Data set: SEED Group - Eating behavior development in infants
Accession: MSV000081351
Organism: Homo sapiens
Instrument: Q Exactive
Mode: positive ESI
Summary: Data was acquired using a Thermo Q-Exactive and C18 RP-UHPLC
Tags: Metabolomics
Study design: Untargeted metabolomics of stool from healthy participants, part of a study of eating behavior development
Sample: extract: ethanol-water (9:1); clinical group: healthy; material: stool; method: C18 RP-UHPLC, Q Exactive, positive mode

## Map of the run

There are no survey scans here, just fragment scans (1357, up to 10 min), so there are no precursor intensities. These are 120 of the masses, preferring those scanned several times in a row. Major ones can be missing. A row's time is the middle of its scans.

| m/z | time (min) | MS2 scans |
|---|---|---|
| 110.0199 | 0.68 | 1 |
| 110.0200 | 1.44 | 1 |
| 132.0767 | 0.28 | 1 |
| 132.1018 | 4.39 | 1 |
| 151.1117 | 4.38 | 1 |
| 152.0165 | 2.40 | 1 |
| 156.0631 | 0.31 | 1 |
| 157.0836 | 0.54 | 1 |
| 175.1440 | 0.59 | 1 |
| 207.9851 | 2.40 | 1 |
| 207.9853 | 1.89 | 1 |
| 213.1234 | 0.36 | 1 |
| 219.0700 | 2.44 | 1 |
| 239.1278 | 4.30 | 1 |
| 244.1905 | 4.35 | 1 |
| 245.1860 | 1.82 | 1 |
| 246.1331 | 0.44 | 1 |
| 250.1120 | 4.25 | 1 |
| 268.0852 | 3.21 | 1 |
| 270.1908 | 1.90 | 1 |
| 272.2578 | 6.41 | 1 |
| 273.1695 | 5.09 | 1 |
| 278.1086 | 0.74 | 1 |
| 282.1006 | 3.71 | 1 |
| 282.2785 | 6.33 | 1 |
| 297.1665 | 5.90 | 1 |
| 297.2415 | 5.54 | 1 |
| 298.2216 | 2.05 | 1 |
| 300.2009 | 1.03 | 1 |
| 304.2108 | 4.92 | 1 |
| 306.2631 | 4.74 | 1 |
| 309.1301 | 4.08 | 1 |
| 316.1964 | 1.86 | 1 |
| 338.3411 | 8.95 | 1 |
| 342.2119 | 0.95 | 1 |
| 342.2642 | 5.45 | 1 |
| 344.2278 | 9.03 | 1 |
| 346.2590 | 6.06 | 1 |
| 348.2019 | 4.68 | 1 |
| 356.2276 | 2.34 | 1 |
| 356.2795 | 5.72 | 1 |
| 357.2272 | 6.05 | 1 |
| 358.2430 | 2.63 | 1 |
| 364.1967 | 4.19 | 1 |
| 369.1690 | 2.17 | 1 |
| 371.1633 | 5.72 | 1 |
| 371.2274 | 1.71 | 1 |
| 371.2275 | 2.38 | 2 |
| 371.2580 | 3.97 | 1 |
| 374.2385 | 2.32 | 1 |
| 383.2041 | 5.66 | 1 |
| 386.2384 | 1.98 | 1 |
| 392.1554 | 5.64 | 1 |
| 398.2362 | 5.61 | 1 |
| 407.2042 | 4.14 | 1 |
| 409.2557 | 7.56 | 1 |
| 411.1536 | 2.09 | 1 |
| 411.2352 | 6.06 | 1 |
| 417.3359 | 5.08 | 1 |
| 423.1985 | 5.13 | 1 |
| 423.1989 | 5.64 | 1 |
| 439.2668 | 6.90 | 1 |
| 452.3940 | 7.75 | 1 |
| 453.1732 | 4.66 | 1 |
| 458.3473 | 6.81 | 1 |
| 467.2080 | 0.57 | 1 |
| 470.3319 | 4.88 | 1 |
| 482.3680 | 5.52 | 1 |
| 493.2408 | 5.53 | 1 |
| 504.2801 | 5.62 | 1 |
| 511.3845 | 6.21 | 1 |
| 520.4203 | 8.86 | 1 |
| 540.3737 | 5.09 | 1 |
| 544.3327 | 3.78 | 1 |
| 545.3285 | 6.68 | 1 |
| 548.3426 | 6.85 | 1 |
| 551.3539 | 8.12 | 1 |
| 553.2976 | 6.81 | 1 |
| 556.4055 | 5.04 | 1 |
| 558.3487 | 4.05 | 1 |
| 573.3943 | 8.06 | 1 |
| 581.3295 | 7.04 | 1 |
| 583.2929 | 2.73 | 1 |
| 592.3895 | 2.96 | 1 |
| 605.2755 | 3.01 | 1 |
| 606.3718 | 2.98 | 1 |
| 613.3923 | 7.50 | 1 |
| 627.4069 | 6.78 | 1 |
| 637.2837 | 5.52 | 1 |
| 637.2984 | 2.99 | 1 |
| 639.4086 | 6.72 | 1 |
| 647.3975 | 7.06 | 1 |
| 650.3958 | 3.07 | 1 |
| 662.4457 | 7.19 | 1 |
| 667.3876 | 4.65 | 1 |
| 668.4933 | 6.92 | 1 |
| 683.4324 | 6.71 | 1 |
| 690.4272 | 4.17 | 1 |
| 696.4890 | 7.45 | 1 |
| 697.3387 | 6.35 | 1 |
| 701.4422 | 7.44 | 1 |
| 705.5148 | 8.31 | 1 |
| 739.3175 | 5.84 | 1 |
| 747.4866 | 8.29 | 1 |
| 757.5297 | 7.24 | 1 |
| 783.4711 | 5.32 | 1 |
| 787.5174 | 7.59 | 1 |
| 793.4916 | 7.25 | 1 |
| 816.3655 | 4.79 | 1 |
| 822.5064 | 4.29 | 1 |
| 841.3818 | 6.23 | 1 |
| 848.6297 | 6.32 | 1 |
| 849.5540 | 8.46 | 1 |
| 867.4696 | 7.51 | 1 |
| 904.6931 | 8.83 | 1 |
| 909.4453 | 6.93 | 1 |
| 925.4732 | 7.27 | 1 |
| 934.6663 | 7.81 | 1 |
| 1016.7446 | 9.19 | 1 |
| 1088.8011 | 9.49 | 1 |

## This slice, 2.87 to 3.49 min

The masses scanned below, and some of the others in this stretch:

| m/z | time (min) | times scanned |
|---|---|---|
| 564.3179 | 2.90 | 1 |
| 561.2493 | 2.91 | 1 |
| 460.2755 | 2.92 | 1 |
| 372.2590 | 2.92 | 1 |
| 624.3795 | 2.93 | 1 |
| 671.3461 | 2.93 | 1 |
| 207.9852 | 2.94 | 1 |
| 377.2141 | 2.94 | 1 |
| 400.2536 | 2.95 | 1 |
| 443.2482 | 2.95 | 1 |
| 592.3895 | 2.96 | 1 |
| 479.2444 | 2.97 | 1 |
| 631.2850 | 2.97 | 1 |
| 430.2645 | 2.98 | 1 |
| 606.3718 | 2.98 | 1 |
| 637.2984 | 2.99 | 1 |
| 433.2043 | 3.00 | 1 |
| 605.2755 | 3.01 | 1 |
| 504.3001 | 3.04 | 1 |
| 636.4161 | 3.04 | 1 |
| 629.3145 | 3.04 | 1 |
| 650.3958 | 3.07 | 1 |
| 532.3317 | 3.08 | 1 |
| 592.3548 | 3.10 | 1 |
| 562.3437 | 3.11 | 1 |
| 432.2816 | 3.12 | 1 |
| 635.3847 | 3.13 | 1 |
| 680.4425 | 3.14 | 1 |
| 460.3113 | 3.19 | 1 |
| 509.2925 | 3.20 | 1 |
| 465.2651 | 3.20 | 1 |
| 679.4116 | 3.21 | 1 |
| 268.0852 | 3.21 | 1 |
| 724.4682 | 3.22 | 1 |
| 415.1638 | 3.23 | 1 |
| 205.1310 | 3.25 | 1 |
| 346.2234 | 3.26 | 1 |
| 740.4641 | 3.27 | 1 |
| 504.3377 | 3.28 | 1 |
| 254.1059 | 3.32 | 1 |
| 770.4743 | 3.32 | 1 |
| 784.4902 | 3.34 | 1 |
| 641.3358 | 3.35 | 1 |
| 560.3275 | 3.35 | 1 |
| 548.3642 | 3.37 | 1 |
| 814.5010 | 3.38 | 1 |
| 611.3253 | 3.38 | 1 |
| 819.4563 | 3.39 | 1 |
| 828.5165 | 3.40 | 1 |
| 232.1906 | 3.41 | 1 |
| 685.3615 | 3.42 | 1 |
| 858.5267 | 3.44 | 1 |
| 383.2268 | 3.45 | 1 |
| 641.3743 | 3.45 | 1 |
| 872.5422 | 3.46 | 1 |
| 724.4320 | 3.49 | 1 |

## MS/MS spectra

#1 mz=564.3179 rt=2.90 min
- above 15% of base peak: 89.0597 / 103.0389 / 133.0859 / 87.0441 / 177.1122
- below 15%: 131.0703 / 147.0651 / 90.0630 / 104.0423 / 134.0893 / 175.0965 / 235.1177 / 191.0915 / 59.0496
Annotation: Best ion formula, uncertain: C27H50NO9S+. The call may need more than this one scan. (p = 0.75).
Assigned peaks:
- 59.0496 = C3H7O+
- 87.0441 = C4H7O2+
- 89.0597 = C4H9O2+
- 103.0389 = C4H7O3+
- 131.0703 = C6H11O3+
- 147.0651 = C6H11O4+
- 175.0965 = C8H15O4+
- 177.1122 = C8H17O4+
- 191.0915 = C8H15O5+
- 235.1177 = C10H19O6+

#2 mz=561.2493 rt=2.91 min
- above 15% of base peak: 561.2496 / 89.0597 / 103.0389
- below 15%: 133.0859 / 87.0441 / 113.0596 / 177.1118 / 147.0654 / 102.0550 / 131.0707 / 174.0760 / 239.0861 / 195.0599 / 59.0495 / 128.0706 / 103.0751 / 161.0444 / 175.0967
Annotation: Low-mass fragments fit 161.0444 C6H9O5+, 147.0654 C6H11O4+, 131.0707 C6H11O3+, 128.0706 C6H10NO2+, 113.0596 C6H9O2+, 103.0751 C5H11O2+, 103.0389 C4H7O3+, 102.0550 C4H8NO2+, 89.0597 C4H9O2+, 87.0441 C4H7O2+, 59.0495 C3H7O+. Commonly read as 89.0597 (polyethylene glycol unit), though other structures fit. Candidate ion formulas, none certain: C21H41N2O15+ 0.44.

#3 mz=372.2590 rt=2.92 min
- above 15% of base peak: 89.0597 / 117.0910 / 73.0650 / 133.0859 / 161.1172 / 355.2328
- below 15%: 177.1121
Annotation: [M+NH4]+ of C16H34O8, probably CCOCCOCCOCCOCCOCCOCCOCCO. (p = 0.73). Class: Organooxygen compounds.
Assigned peaks:
- 73.0650 = C4H9O+ from *CCOCC
- 89.0597 = C4H9O2+
- 117.0910 = C6H13O2+ from *CCOCCOCC
- 161.1172 = C8H17O3+ from *CCOCCOCCOCC
- 177.1121 = C8H17O4+
- 355.2328 = C16H35O8+ (NH3 lost)
Candidates for C16H34O8 [M+NH4]+, with the chance of each:
- 73% CCOCCOCCOCCOCCOCCOCCOCCO
- 27% not listed

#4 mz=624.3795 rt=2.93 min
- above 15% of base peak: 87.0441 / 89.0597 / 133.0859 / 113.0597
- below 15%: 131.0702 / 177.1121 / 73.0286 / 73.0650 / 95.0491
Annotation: Best ion formula, uncertain: C26H58NO15+. Another ion of the same compound would help confirm this. (p = 0.88).
Assigned peaks:
- 73.0286 = C3H5O2+
- 73.0650 = C4H9O+
- 87.0441 = C4H7O2+
- 89.0597 = C4H9O2+
- 95.0491 = C6H7O+
- 113.0597 = C6H9O2+
- 131.0702 = C6H11O3+
- 177.1121 = C8H17O4+

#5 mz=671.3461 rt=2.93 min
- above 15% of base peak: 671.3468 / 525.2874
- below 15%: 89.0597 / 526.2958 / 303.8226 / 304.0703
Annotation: Best ion formula, uncertain: C28H56NaO16+. A better scan would help confirm this. (p = 0.71).
Assigned peaks:
- 89.0597 = C4H9O2+
- 525.2874 = C22H46NaO12+
- 671.3468 = C28H56NaO16+ precursor

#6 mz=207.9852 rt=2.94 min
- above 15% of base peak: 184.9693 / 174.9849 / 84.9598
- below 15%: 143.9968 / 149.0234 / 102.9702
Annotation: Reads as inorganic or metal-containing ion. (p = 0.80)

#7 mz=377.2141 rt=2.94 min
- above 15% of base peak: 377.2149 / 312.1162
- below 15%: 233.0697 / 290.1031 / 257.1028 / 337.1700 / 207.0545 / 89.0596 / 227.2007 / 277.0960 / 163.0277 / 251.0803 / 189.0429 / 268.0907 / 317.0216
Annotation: Appears at about the same time as scan 3, and the two masses fit one molecule, C16H34O8, as [M+NH4]+ there and [M+Na]+ here. That would make the ion C16H34NaO8+.

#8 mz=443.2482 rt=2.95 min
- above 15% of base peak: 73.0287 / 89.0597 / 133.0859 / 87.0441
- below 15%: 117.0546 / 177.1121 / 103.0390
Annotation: C19H39O11+; most likely C19H38O11 as [M+H]+. No structure assigned. (p = 0.76).
Assigned peaks:
- 73.0287 = C3H5O2+
- 87.0441 = C4H7O2+
- 89.0597 = C4H9O2+
- 103.0390 = C4H7O3+
- 117.0546 = C5H9O3+
- 177.1121 = C8H17O4+
Candidates for C19H38O11 [M+H]+, with the chance of each:
- 17% O=COCCOCCOCCOCCOCCOCCOCCOCCOCCO (in silico)
- 5% O=C(O)CCOCCOCCOCCOCCOCCOCCOCCOCCO
- 78% not listed

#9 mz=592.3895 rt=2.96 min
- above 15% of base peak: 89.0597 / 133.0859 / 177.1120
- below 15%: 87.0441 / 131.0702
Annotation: C26H58NO13+; most likely C26H54O13 as [M+NH4]+. No structure assigned. (p = 0.77).
Assigned peaks:
- 87.0441 = C4H7O2+
- 89.0597 = C4H9O2+
- 131.0702 = C6H11O3+
- 177.1120 = C8H17O4+
Candidates for C26H54O13 [M+NH4]+, with the chance of each:
- 43% CCOCCOCCOCCOCCOCCOCCOCCOCCOCCOCCOCCOCCO
- 5% OCCOCCOCCOCCOCCOCCCCOCCOCCOCCOCCOCCOCCO
- 52% not listed

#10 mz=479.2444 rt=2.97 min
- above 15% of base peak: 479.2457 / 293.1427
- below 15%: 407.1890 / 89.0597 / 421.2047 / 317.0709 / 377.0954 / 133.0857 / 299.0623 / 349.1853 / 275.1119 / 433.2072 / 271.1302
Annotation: Low-mass fragments fit 89.0597 C4H9O2+. Commonly read as 89.0597 (polyethylene glycol unit), though other structures fit.

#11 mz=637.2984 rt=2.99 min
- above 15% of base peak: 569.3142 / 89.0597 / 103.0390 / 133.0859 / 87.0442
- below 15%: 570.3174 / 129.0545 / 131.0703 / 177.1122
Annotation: Low-mass fragments fit 131.0703 C6H11O3+, 129.0545 C6H9O3+, 103.0390 C4H7O3+, 89.0597 C4H9O2+, 87.0442 C4H7O2+. Commonly read as 89.0597 (polyethylene glycol unit), though other structures fit.

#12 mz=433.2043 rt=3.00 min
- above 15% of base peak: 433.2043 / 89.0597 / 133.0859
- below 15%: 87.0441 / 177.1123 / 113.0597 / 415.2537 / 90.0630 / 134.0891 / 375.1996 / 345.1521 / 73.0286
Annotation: C18H34NaO10+; most likely C18H34O10 as [M+Na]+. No structure assigned. Another ion of the same compound would help confirm this. (p = 0.83).
Assigned peaks:
- 73.0286 = C3H5O2+
- 87.0441 = C4H7O2+
- 89.0597 = C4H9O2+
- 113.0597 = C6H9O2+
- 177.1123 = C8H17O4+
- 345.1521 = C14H26NaO8+ (C4H8O2 lost)
- 375.1996 = C16H32NaO8+ (C2H2O2 lost)
- 433.2043 = C18H34NaO10+ precursor

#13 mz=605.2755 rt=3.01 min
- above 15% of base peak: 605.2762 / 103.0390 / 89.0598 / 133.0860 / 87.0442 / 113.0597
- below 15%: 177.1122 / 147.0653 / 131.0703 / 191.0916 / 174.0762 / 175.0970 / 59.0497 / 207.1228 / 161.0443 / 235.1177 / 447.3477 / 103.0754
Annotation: Candidate ion formulas, none certain: C23H45N2O16+ 0.81. Under C23H45N2O16+: fragment formulas: 235.1177 C10H19O6+, 207.1228 C9H19O5+, 191.0916 C8H15O5+, 177.1122 C8H17O4+, 175.0970 C8H15O4+, 174.0762 C7H12NO4+, 161.0443 C6H9O5+, 147.0653 C6H11O4+, 131.0703 C6H11O3+, 113.0597 C6H9O2+, 103.0754 C5H11O2+, 103.0390 C4H7O3+, 89.0598 C4H9O2+, 87.0442 C4H7O2+, 59.0497 C3H7O+.

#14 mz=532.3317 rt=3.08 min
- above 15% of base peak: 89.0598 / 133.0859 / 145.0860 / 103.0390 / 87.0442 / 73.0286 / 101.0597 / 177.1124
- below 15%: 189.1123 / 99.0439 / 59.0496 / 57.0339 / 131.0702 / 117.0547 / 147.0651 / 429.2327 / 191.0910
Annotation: Tentatively CCOC(=O)CCOCCOCCOCCOCCOCCOCCOCCOCCOCCO (C23H46O12, [M+NH4]+). (p = 0.63).
Assigned peaks:
- 57.0339 = C3H5O+
- 59.0496 = C3H7O+
- 73.0286 = C3H5O2+
- 87.0442 = C4H7O2+
- 89.0598 = C4H9O2+
- 99.0439 = C5H7O2+
- 101.0597 = C5H9O2+
- 103.0390 = C4H7O3+
- 117.0547 = C5H9O3+
- 131.0702 = C6H11O3+
- 145.0860 = C7H13O3+
- 147.0651 = C6H11O4+
- 177.1124 = C8H17O4+
- 189.1123 = C9H17O4+
- 191.0910 = C8H15O5+
- 429.2327 = C18H37O11+
Candidates for C23H46O12 [M+NH4]+, with the chance of each:
- 63% CCOC(=O)CCOCCOCCOCCOCCOCCOCCOCCOCCOCCO
- 6% OCCOCCOCCOCCOCCOCCOCCOCCOCCOCCOCC1CO1
- 31% not listed

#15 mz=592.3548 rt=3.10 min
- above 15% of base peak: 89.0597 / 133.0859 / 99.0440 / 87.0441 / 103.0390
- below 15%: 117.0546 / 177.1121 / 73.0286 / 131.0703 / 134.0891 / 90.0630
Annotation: C25H54NO14+; most likely C25H50O14 as [M+NH4]+. No structure assigned. (p = 0.81). Class: Carboxylic acids and derivatives.
Assigned peaks:
- 73.0286 = C3H5O2+
- 87.0441 = C4H7O2+
- 89.0597 = C4H9O2+
- 99.0440 = C5H7O2+
- 103.0390 = C4H7O3+
- 117.0546 = C5H9O3+
- 131.0703 = C6H11O3+
- 177.1121 = C8H17O4+
Candidates for C25H50O14 [M+NH4]+, with the chance of each:
- 13% O=C(O)CCOCCOCCOCCOCCOCCOCCOCCOCCOCCOCCOCCO
- 12% O=COCCOCCOCCOCCOCCOCCOCCOCCOCCOCCOCCOCCO (in silico)
- 9% COC(=O)COCCOCCOCCOCCOCCOCCOCCOCCOCCOCCOCCO
- 66% not listed

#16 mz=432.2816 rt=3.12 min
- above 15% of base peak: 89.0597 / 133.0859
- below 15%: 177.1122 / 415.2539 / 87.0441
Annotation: [M+NH4]+ of C18H38O10, probably Nonaethylene glycol, OCCOCCOCCOCCOCCOCCOCCOCCOCCO. (p = 0.88). Class: Organooxygen compounds.
Assigned peaks:
- 87.0441 = C4H7O2+
- 89.0597 = C4H9O2+ from *CCOCCO
- 177.1122 = C8H17O4+ from *CCOCCOCCOCCO
- 415.2539 = C18H39O10+ (NH3 lost)
Candidates for C18H38O10 [M+NH4]+, with the chance of each:
- 88% Nonaethylene glycol, OCCOCCOCCOCCOCCOCCOCCOCCOCCO
- 12% not listed

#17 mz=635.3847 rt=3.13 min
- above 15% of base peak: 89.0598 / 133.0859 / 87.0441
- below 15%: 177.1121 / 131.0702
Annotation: [M+H]+ of C28H58O15, probably HO-PEG14-OH, OCCOCCOCCOCCOCCOCCOCCOCCOCCOCCOCCOCCOCCOCCO. (p = 0.83). Class: Organooxygen compounds.
Assigned peaks:
- 87.0441 = C4H7O2+
- 89.0598 = C4H9O2+ from *CCOCCO
- 131.0702 = C6H11O3+
- 177.1121 = C8H17O4+ from *CCOCCOCCOCCO
Candidates for C28H58O15 [M+H]+, with the chance of each:
- 83% HO-PEG14-OH, OCCOCCOCCOCCOCCOCCOCCOCCOCCOCCOCCOCCOCCOCCO
- 17% not listed

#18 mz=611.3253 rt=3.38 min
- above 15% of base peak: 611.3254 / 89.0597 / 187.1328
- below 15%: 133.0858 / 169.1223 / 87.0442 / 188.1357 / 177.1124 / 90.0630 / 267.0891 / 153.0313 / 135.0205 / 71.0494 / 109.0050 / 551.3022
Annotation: C26H52NaO14+; most likely C26H52O14 as [M+Na]+. No structure assigned. Another ion of the same compound would help confirm this. (p = 0.83).
Assigned peaks:
- 71.0494 = C4H7O+
- 87.0442 = C4H7O2+
- 89.0597 = C4H9O2+
- 169.1223 = C10H17O2+
- 177.1124 = C8H17O4+
- 187.1328 = C10H19O3+
- 551.3022 = C24H48NaO12+ (C2H4O2 lost)
- 611.3254 = C26H52NaO14+ precursor

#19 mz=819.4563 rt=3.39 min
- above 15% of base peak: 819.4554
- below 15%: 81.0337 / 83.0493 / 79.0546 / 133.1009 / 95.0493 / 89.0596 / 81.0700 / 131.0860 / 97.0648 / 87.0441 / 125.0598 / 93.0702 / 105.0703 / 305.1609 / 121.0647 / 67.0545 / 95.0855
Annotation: C35H72NaO19+; most likely C35H72O19 as [M+Na]+. No structure assigned. Another ion of the same compound would help confirm this. (p = 0.78).
Assigned peaks:
- 67.0545 = C5H7+
- 79.0546 = C6H7+
- 81.0337 = C5H5O+
- 81.0700 = C6H9+
- 83.0493 = C5H7O+
- 87.0441 = C4H7O2+
- 89.0596 = C4H9O2+
- 93.0702 = C7H9+
- 95.0493 = C6H7O+
- 95.0855 = C7H11+
- 97.0648 = C6H9O+
- 105.0703 = C8H9+
- 121.0647 = C8H9O+
- 125.0598 = C7H9O2+
- 131.0860 = C10H11+
- 819.4554 = C35H72NaO19+ precursor

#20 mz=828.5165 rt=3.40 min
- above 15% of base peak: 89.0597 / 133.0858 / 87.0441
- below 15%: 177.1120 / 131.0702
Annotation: [M+NH4]+ of C36H74O19, probably OCCOCCOCCOCCOCCOCCOCCOCCOCCOCCOCCOCCOCCOCCOCCOCCOCCOCCO. (p = 0.70). Class: Organooxygen compounds.
Assigned peaks:
- 87.0441 = C4H7O2+
- 89.0597 = C4H9O2+ from *CCOCCO
- 131.0702 = C6H11O3+
- 177.1120 = C8H17O4+ from *CCOCCOCCOCCO
Candidates for C36H74O19 [M+NH4]+, with the chance of each:
- 70% OCCOCCOCCOCCOCCOCCOCCOCCOCCOCCOCCOCCOCCOCCOCCOCCOCCOCCO
- 30% not listed

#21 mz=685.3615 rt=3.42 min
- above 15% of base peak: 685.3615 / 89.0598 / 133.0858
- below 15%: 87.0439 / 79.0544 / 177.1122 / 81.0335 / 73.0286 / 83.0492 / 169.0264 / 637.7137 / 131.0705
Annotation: C29H58NaO16+; most likely C29H58O16 as [M+Na]+. No structure assigned. (p = 0.77). Class: Carboxylic acids and derivatives. Another ion of the same compound would help confirm this.
Assigned peaks:
- 73.0286 = C3H5O2+
- 79.0544 = C6H7+
- 81.0335 = C5H5O+
- 83.0492 = C5H7O+
- 87.0439 = C4H7O2+
- 89.0598 = C4H9O2+
- 131.0705 = C6H11O3+
- 177.1122 = C8H17O4+
- 685.3615 = C29H58NaO16+ precursor

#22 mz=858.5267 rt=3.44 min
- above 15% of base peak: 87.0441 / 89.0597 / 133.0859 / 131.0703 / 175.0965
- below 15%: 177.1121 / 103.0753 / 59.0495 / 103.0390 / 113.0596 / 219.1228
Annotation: Low-mass fragments fit 131.0703 C6H11O3+, 113.0596 C6H9O2+, 103.0753 C5H11O2+, 103.0390 C4H7O3+, 89.0597 C4H9O2+, 87.0441 C4H7O2+, 59.0495 C3H7O+. Commonly read as 89.0597 (polyethylene glycol unit), though other structures fit.

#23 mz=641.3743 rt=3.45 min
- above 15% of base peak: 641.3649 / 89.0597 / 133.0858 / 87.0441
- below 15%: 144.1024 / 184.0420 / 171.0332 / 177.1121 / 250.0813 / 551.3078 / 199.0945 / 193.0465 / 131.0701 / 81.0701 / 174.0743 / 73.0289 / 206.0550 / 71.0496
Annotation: Low-mass fragments fit 144.1024 C7H14NO2+, 131.0701 C6H11O3+, 89.0597 C4H9O2+, 87.0441 C4H7O2+, 81.0701 C6H9+. Commonly read as 89.0597 (polyethylene glycol unit), though other structures fit.

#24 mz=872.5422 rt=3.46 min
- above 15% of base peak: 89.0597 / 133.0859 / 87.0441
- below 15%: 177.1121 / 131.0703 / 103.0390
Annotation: [M+NH4]+ of C38H78O20, probably OCCOCCOCCOCCOCCOCCOCCOCCOCCOCCOCCOCCOCCOCCOCCOCCOCCOCCOCCO. (p = 0.73). Class: Organooxygen compounds.
Assigned peaks:
- 87.0441 = C4H7O2+
- 89.0597 = C4H9O2+ from *CCOCCO
- 103.0390 = C4H7O3+
- 131.0703 = C6H11O3+
- 177.1121 = C8H17O4+ from *CCOCCOCCOCCO
Candidates for C38H78O20 [M+NH4]+, with the chance of each:
- 73% OCCOCCOCCOCCOCCOCCOCCOCCOCCOCCOCCOCCOCCOCCOCCOCCOCCOCCOCCO
- 27% not listed

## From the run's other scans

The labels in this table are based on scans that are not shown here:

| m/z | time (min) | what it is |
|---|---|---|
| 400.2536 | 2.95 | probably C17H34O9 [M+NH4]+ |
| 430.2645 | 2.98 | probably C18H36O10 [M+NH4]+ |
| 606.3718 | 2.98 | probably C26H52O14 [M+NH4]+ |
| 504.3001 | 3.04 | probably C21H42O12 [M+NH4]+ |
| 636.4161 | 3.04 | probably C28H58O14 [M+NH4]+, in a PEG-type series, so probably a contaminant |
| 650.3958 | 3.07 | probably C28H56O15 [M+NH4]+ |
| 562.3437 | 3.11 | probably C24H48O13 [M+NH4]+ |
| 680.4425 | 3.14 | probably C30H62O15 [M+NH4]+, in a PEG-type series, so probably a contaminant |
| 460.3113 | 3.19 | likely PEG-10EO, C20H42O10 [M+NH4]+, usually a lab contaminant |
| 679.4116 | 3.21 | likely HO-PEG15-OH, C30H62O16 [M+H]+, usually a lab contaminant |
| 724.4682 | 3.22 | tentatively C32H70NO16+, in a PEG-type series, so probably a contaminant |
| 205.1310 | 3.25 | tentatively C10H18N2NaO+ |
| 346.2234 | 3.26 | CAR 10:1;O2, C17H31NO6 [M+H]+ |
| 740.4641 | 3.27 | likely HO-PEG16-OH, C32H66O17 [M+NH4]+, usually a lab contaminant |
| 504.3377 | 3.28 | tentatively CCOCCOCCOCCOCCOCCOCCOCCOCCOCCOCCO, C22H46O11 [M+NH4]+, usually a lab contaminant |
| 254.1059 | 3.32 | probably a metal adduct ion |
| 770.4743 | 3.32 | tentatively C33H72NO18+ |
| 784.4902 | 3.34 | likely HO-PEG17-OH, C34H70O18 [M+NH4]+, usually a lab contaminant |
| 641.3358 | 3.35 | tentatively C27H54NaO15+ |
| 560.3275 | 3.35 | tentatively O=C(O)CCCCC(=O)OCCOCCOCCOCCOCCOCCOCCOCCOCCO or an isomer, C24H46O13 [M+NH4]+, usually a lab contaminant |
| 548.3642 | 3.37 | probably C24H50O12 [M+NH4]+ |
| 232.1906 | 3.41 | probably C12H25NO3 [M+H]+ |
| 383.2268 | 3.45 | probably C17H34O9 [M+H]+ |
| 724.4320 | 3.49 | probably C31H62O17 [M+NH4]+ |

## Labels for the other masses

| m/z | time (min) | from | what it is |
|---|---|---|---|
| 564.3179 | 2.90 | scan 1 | tentatively C27H50NO9S+ |
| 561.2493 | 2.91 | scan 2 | unassigned |
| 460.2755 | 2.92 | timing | probably [M+NH4]+ of the molecule that gives 443.2482 (C19H38O11) |
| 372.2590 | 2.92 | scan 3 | likely CCOCCOCCOCCOCCOCCOCCOCCO, C16H34O8 [M+NH4]+, usually a lab contaminant |
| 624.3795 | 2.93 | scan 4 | tentatively C26H58NO15+, in a PEG-type series, so probably a contaminant |
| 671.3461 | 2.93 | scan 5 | tentatively C28H56NaO16+ |
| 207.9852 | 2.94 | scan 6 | probably an inorganic or metal-containing ion |
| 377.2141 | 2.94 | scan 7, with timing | probably [M+Na]+ of the molecule that gives 372.2590 (likely CCOCCOCCOCCOCCOCCOCCOCCO), usually a lab contaminant |
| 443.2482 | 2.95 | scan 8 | probably C19H38O11 [M+H]+ |
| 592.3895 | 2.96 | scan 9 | probably C26H54O13 [M+NH4]+, in a PEG-type series, so probably a contaminant |
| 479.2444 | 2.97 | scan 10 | unassigned |
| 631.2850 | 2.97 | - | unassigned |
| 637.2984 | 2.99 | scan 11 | unassigned |
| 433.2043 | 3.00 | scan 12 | probably C18H34O10 [M+Na]+ |
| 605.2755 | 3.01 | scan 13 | unassigned |
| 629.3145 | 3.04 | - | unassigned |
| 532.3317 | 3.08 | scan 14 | tentatively CCOC(=O)CCOCCOCCOCCOCCOCCOCCOCCOCCOCCO, C23H46O12 [M+NH4]+, usually a lab contaminant |
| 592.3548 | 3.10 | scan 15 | probably C25H50O14 [M+NH4]+ |
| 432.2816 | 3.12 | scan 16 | likely Nonaethylene glycol, C18H38O10 [M+NH4]+, usually a lab contaminant |
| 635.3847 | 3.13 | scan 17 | likely HO-PEG14-OH, C28H58O15 [M+H]+, usually a lab contaminant |
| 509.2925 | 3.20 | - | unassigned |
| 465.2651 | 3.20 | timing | probably [M+Na]+ of the molecule that gives 460.3113 (likely PEG-10EO), usually a lab contaminant |
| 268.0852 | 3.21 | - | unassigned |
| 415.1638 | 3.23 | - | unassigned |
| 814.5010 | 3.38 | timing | probably [M+NH4]+ of the molecule that gives 819.4563 (C35H72O19) |
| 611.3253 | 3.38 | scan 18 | probably C26H52O14 [M+Na]+ |
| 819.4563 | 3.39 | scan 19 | probably C35H72O19 [M+Na]+ |
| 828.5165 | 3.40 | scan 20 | likely OCCOCCOCCOCCOCCOCCOCCOCCOCCOCCOCCOCCOCCOCCOCCOCCOCCOCCO, C36H74O19 [M+NH4]+, usually a lab contaminant |
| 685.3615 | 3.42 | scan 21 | probably C29H58O16 [M+Na]+ |
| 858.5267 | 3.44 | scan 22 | unassigned |
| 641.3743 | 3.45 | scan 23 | unassigned |
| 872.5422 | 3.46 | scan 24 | likely OCCOCCOCCOCCOCCOCCOCCOCCOCCOCCOCCOCCOCCOCCOCCOCCOCCOCCOCCO, C38H78O20 [M+NH4]+, usually a lab contaminant |

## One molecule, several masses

- At 2.92 min, 2 masses probably come from one molecule, likely CCOCCOCCOCCOCCOCCOCCOCCO (C16H34O8), usually a lab contaminant: 372.2590 [M+NH4]+ and 377.2141 [M+Na]+.
- At 2.95 min, 2 masses probably come from one molecule, C19H38O11: 443.2482 [M+H]+ and 460.2755 [M+NH4]+.
- At 3.19 min, 2 masses probably come from one molecule, likely PEG-10EO (C20H42O10), usually a lab contaminant: 460.3113 [M+NH4]+ and 465.2651 [M+Na]+.
- At 3.39 min, 2 masses probably come from one molecule, C35H72O19: 819.4563 [M+Na]+ and 814.5010 [M+NH4]+.